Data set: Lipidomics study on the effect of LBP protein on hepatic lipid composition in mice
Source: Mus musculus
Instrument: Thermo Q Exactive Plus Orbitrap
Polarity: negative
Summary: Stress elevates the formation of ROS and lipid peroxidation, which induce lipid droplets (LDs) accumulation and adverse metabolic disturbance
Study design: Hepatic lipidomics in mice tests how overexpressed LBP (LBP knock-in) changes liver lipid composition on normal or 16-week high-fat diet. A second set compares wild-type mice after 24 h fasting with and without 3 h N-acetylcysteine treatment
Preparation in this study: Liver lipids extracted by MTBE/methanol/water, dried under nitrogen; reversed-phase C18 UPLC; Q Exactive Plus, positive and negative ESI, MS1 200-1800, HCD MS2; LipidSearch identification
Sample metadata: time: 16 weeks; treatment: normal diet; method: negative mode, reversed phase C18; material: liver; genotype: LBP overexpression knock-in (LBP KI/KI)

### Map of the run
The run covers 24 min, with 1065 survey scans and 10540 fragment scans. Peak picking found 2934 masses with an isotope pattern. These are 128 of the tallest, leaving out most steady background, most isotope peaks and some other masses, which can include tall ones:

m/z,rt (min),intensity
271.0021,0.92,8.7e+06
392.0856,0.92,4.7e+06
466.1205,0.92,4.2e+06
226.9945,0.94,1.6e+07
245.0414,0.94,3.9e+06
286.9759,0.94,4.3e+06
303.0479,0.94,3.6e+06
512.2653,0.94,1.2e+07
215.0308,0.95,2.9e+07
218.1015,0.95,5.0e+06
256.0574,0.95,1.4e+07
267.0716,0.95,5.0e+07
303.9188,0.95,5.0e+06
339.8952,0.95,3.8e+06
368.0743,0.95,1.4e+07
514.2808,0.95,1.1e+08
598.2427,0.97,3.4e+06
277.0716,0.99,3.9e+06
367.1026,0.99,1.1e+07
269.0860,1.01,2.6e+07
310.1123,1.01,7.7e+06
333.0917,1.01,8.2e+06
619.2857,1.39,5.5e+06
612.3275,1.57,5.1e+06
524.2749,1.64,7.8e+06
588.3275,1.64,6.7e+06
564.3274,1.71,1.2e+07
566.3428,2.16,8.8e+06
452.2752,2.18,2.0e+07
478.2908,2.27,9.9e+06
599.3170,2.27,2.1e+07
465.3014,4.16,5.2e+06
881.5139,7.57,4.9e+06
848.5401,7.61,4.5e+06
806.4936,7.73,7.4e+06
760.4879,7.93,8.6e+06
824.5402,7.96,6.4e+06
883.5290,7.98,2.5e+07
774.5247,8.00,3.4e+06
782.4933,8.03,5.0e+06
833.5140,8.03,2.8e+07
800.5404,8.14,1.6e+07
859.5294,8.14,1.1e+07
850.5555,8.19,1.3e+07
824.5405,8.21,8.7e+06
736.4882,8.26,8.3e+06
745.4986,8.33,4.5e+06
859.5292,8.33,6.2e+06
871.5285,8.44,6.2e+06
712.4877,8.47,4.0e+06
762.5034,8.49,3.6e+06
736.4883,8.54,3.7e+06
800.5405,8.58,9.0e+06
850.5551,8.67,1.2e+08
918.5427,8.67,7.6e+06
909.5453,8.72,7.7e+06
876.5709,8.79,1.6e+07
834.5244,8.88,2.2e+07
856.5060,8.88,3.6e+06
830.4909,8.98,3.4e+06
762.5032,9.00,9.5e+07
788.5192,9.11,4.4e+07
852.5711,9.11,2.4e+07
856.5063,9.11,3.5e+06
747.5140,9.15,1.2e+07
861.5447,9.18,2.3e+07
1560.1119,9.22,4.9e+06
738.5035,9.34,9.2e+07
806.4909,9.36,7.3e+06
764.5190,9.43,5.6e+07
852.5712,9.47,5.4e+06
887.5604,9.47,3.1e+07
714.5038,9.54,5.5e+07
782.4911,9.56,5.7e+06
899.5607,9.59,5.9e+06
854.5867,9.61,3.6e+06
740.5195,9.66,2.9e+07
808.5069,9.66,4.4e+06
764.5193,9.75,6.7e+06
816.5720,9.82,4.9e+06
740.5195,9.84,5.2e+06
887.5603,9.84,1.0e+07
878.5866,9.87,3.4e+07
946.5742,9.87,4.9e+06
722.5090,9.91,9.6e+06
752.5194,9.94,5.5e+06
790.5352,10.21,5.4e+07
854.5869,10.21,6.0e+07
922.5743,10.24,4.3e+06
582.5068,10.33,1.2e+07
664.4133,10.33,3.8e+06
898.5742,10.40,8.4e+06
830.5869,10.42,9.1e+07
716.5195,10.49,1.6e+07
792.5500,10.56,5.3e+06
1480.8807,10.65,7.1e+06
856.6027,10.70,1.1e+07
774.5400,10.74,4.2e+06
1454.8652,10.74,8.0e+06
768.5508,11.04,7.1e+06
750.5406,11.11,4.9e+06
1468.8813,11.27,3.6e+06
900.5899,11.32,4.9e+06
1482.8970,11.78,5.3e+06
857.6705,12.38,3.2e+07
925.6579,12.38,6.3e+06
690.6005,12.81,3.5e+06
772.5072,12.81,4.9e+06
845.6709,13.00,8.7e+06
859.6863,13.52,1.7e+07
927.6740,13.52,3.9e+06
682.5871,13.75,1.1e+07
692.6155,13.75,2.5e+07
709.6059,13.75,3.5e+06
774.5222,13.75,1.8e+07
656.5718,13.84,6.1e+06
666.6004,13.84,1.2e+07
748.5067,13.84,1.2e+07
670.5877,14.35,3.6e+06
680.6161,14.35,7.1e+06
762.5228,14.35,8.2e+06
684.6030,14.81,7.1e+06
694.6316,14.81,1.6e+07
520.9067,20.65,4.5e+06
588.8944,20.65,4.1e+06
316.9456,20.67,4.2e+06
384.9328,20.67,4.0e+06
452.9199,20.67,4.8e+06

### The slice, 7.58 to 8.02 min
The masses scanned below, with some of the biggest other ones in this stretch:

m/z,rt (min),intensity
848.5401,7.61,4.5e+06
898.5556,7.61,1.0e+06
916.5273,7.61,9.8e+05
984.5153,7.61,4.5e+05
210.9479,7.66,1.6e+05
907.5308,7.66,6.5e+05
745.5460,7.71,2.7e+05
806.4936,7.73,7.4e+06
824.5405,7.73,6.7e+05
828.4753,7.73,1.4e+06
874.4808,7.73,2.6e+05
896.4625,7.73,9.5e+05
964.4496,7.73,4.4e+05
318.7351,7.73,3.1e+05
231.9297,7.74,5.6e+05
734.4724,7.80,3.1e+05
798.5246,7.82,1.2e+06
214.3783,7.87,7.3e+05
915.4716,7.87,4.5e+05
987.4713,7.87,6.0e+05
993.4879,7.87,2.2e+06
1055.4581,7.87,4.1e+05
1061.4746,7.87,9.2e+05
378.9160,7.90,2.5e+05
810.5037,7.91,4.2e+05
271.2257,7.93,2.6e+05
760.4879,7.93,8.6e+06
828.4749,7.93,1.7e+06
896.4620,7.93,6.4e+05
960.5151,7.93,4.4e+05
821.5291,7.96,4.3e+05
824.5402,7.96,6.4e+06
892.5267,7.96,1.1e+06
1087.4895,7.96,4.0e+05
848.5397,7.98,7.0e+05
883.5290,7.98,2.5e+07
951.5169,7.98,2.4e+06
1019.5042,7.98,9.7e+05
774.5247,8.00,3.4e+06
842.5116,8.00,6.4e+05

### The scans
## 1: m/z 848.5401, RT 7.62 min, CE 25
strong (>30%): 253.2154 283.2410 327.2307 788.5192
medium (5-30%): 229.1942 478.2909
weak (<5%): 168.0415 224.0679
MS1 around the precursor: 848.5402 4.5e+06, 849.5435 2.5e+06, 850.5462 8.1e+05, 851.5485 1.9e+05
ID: [M+HCOO]- of PC 16:1_22:6, C46H78NO8P (rule-based lipid annotation).
Annotated peaks:
- m/z 788.5192 C45H75NO8P- (loss of C2H4O2)
- m/z 478.2909 C23H45NO7P-
- m/z 327.2307 C22H31O2-
- m/z 283.2410 C21H31-
- m/z 253.2154 C16H29O2-
- m/z 229.1942 C17H25-
- m/z 168.0415 C4H11NO4P-

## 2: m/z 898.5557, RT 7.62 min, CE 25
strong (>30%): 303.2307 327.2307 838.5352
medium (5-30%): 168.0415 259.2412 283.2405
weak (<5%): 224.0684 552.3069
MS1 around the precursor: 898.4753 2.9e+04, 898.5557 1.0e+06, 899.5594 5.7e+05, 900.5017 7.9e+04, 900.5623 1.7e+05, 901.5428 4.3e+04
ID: [M+HCOO]- of PC 20:4_22:6, C50H80NO8P (rule-based lipid annotation).
Annotated peaks:
- m/z 838.5352 C49H77NO8P- (loss of C2H4O2)
- m/z 552.3069 C29H47NO7P-
- m/z 327.2307 C22H31O2-
- m/z 303.2307 C20H31O2-
- m/z 283.2405 C21H31-
- m/z 259.2412 C19H31-
- m/z 224.0684 C7H15NO5P-
- m/z 168.0415 C4H11NO4P-

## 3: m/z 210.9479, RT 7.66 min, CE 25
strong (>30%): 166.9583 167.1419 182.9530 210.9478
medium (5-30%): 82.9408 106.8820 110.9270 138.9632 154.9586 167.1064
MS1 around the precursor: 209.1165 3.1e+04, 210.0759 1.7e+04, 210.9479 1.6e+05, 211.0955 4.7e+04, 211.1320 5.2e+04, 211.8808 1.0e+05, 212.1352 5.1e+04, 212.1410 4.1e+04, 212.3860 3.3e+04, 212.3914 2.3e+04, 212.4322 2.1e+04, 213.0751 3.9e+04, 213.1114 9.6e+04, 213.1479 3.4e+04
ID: Reads as inorganic or metal-containing ion.

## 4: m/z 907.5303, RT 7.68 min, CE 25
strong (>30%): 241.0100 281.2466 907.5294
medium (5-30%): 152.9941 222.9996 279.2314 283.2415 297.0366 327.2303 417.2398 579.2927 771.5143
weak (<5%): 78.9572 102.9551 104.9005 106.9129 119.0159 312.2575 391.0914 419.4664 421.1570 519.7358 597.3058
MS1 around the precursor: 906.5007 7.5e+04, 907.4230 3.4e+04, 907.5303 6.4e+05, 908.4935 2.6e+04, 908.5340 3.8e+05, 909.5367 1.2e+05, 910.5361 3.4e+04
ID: The fragments point to phosphatidylinositol: PI 18:1_22:6, C49H81O13P, [M-H]-.
Annotated peaks:
- m/z 907.5294 C49H80O13P- (precursor)
- m/z 771.5143 C42H76O10P- (loss of C7H4O3)
- m/z 421.1570 C32H21O-
- m/z 417.2398 C28H33O3-
- m/z 391.0914 C19H20O7P-
- m/z 327.2303 C22H31O2-
- m/z 297.0366 C9H14O9P-
- m/z 283.2415 C21H31-
- m/z 281.2466 C18H33O2-
- m/z 279.2314 C18H31O2-
- m/z 241.0100 C6H10O8P-
- m/z 222.9996 C6H8O7P-
- m/z 152.9941 C3H6O5P-

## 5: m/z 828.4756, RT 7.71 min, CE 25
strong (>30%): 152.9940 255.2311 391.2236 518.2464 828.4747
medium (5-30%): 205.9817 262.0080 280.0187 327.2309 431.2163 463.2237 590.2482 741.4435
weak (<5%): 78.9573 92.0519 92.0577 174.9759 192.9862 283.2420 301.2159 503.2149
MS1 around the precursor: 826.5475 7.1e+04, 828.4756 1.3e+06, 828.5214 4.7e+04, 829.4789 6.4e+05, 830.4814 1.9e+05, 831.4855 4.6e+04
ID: Tentatively the lipid PS 38:6 (C44H74NO10P, [M+Na-2H]-). This ion alone may not settle the call.
Annotated peaks:
- m/z 828.4747 C44H72NNaO10P- (precursor)
- m/z 590.2482 C30H41NO9P-
- m/z 518.2464 C22H42NNaO9P-
- m/z 463.2237 C25H36O6P-
- m/z 327.2309 C22H31O2-
- m/z 301.2159 C20H29O2-
- m/z 283.2420 C21H31-
- m/z 280.0187 C6H12NNaO8P-
- m/z 262.0080 C6H10NNaO7P-
- m/z 255.2311 C16H31O2-
- m/z 205.9817 C3H6NNaO6P-
- m/z 192.9862 C3H7NaO6P-

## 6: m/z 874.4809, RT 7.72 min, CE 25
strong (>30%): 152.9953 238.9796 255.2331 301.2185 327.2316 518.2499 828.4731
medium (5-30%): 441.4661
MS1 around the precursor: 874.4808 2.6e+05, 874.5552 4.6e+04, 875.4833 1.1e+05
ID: Appears at about the same time as scan 5, and the two masses fit one molecule, C44H74NO10P, as [M+Na-2H]- there and [M-H+HCOONa]- here. Going by this scan only: Ion formula C45H72F3NO10P-; adduct and structure open. This ion alone may not settle the call.
Annotated peaks:
- m/z 828.4731 C44H70F3NO8P- (loss of CH2O2)
- m/z 301.2185 C20H28FN-•
- m/z 238.9796 C7H2F3O6-

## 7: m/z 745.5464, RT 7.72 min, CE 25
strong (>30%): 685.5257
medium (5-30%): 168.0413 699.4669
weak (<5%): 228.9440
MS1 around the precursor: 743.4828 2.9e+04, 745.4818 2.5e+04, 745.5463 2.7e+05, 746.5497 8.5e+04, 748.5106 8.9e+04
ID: Level 3: SM 34:2;O2 | C39H77N2O6P | [M+HCOO]-.
Annotated peaks:
- m/z 685.5257 C38H74N2O6P- (loss of C2H4O2)
- m/z 168.0413 C4H11NO4P-

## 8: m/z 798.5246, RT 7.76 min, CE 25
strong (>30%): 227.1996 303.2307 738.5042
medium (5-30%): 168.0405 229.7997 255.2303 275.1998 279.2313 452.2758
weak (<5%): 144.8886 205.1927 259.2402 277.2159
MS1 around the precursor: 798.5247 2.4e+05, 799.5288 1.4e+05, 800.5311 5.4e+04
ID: The fragments point to phosphatidylcholine: PC 14:0_20:4, C42H76NO8P, [M+HCOO]-.
Annotated peaks:
- m/z 738.5042 C41H73NO8P- (loss of C2H4O2)
- m/z 452.2758 C21H43NO7P-
- m/z 303.2307 C20H31O2-
- m/z 279.2313 C18H31O2-
- m/z 275.1998 C18H27O2-
- m/z 255.2303 C16H31O2-
- m/z 227.1996 C14H27O2-

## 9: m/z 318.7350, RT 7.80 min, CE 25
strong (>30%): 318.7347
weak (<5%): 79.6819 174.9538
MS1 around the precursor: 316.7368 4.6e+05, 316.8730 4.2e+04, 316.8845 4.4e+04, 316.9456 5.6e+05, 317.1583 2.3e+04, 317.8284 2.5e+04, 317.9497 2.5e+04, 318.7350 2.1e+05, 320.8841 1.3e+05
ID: Reads as inorganic or metal-containing ion. This scan alone may not settle the call.

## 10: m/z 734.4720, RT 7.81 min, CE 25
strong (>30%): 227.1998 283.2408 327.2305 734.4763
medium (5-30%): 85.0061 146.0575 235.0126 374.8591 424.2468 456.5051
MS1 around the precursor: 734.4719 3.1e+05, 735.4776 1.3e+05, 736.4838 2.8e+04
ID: Ion C41H69NO8P-, likely [M-H]- of C41H70NO8P; structure open.
Annotated peaks:
- m/z 734.4763 C41H69NO8P- (precursor)
- m/z 424.2468 C26H34NO4-
- m/z 327.2305 C22H31O2-
- m/z 283.2408 C21H31-
- m/z 227.1998 C14H27O2-
- m/z 85.0061 H6O3P-

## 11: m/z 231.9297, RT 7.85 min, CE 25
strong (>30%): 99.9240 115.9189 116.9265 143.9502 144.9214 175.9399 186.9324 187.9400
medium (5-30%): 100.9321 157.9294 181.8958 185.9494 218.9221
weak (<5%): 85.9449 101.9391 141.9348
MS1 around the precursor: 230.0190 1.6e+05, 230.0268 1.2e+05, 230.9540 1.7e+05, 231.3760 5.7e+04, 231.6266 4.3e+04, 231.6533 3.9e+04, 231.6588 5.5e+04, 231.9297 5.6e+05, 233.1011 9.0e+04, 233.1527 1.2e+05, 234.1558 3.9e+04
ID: Reads as inorganic or metal-containing ion.

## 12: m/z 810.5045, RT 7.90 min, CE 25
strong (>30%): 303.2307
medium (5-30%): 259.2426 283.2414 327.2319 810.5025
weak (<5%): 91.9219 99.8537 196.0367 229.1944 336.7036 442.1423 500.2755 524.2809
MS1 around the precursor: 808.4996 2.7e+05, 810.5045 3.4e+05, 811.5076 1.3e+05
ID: Lipid: PE 20:4_22:6 (C47H74NO8P, [M-H]-).
Annotated peaks:
- m/z 810.5025 C47H73NO8P- (precursor)
- m/z 303.2307 C20H31O2-
- m/z 283.2414 C21H31-

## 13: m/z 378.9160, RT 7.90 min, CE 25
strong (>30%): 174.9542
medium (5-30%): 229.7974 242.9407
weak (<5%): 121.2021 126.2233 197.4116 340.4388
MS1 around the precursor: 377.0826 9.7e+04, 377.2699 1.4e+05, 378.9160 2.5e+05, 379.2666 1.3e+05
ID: Reads as inorganic or metal-containing ion. This scan alone may not settle the call.

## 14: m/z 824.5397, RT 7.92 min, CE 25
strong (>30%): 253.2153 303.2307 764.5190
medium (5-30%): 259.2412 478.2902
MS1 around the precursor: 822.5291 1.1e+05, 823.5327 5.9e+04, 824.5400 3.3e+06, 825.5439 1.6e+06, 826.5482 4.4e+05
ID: phosphatidylcholine; PC 16:1_20:4; C44H78NO8P; [M+HCOO]-.
Annotated peaks:
- m/z 764.5190 C43H75NO8P- (loss of C2H4O2)
- m/z 478.2902 C23H45NO7P-
- m/z 303.2307 C20H31O2-
- m/z 259.2412 C19H31-
- m/z 253.2153 C16H29O2-

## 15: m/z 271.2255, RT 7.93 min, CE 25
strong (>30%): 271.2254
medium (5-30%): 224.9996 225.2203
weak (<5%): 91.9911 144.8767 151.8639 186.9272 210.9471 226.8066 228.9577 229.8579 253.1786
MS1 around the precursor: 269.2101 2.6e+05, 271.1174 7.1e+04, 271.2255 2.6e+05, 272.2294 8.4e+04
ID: Ion formula C16H31O3-; adduct and structure open. This scan alone may not settle the call.

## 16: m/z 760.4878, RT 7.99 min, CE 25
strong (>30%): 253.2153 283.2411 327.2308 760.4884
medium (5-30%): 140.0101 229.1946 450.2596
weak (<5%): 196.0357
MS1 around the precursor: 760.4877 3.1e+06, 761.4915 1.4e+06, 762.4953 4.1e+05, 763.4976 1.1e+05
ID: Fragments are those of a phosphatidylethanolamine. Mass fits PE 16:1_22:6, C43H72NO8P, as [M-H]-.
Annotated peaks:
- m/z 760.4884 C43H71NO8P- (precursor)
- m/z 450.2596 C21H41NO7P-
- m/z 327.2308 C22H31O2-
- m/z 283.2411 C21H31-
- m/z 253.2153 C16H29O2-
- m/z 229.1946 C17H25-
- m/z 196.0357 C5H11NO5P-
- m/z 140.0101 C2H7NO4P-

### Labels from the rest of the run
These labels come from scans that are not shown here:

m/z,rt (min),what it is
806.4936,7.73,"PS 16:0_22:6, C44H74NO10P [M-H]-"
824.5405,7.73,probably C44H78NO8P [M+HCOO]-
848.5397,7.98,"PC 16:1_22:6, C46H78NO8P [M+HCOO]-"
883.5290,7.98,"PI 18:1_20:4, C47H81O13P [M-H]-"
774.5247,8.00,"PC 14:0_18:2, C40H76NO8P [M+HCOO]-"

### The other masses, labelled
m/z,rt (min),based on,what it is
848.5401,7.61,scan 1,"PC 16:1_22:6, C46H78NO8P [M+HCOO]-"
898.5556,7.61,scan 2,"PC 20:4_22:6, C50H80NO8P [M+HCOO]-"
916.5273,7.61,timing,probably [M+HCOO+HCOONa]- of the molecule that gives 848.5401 (PC 16:1_22:6)
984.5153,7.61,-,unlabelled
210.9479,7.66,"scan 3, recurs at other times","probably an inorganic or metal-containing ion (perhaps background, or a peak's tail)"
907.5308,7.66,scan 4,"PI 18:1_22:6, C49H81O13P [M-H]-"
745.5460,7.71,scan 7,"SM 34:2;O2, C39H77N2O6P [M+HCOO]-"
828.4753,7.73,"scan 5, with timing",probably [M+Na-2H]- of the molecule that gives 806.4936 (PS 16:0_22:6)
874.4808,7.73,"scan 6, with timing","probably C45H72F3NO10P-, though it may just be [M-H+HCOONa]- of the molecule that gives 806.4936 (PS 16:0_22:6)"
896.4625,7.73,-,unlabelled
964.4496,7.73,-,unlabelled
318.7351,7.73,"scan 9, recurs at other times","probably an inorganic or metal-containing ion (perhaps background, or a peak's tail)"
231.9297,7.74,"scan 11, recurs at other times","probably an inorganic or metal-containing ion (perhaps background, or a peak's tail)"
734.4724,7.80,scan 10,probably C41H70NO8P [M-H]-
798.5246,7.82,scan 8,"PC 14:0_20:4, C42H76NO8P [M+HCOO]-"
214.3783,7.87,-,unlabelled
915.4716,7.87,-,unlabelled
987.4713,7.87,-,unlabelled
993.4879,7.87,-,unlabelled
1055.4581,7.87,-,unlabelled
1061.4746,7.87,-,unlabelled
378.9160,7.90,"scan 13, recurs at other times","probably an inorganic or metal-containing ion (perhaps background, or a peak's tail)"
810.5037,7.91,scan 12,"PE 20:4_22:6, C47H74NO8P [M-H]-"
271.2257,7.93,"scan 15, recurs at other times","probably C16H31O3- (perhaps background, or a peak's tail)"
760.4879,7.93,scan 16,"PE 16:1_22:6, C43H72NO8P [M-H]-"
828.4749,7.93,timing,probably [M-H+HCOONa]- of the molecule that gives 760.4879 (PE 16:1_22:6)
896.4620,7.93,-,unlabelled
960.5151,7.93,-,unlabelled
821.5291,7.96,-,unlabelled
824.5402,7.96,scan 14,"PC 16:1_20:4, C44H78NO8P [M+HCOO]-"
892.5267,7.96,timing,probably [M+HCOO+HCOONa]- of the molecule that gives 824.5402 (PC 16:1_20:4)
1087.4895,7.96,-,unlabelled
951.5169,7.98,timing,probably [M-H+HCOONa]- of the molecule that gives 883.5290 (PI 18:1_20:4)
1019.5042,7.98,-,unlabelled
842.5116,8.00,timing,probably [M+HCOO+HCOONa]- of the molecule that gives 774.5247 (PC 14:0_18:2)

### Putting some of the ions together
- At 7.61 min, 2 masses probably come from one molecule, PC 16:1_22:6 (C46H78NO8P): 848.5401 [M+HCOO]- and 916.5273 [M+HCOO+HCOONa]-.
- At 7.73 min, 2 masses probably come from one molecule, PS 16:0_22:6 (C44H74NO10P): 806.4936 [M-H]- and 828.4753 [M+Na-2H]-.
- At 7.93 min, 2 masses probably come from one molecule, PE 16:1_22:6 (C43H72NO8P): 760.4879 [M-H]- and 828.4749 [M-H+HCOONa]-.
- At 7.96 min, 2 masses probably come from one molecule, PC 16:1_20:4 (C44H78NO8P): 824.5402 [M+HCOO]- and 892.5267 [M+HCOO+HCOONa]-.
- At 7.98 min, 2 masses probably come from one molecule, PI 18:1_20:4 (C47H81O13P): 883.5290 [M-H]- and 951.5169 [M-H+HCOONa]-.
- At 8.00 min, 2 masses probably come from one molecule, PC 14:0_18:2 (C40H76NO8P): 774.5247 [M+HCOO]- and 842.5116 [M+HCOO+HCOONa]-.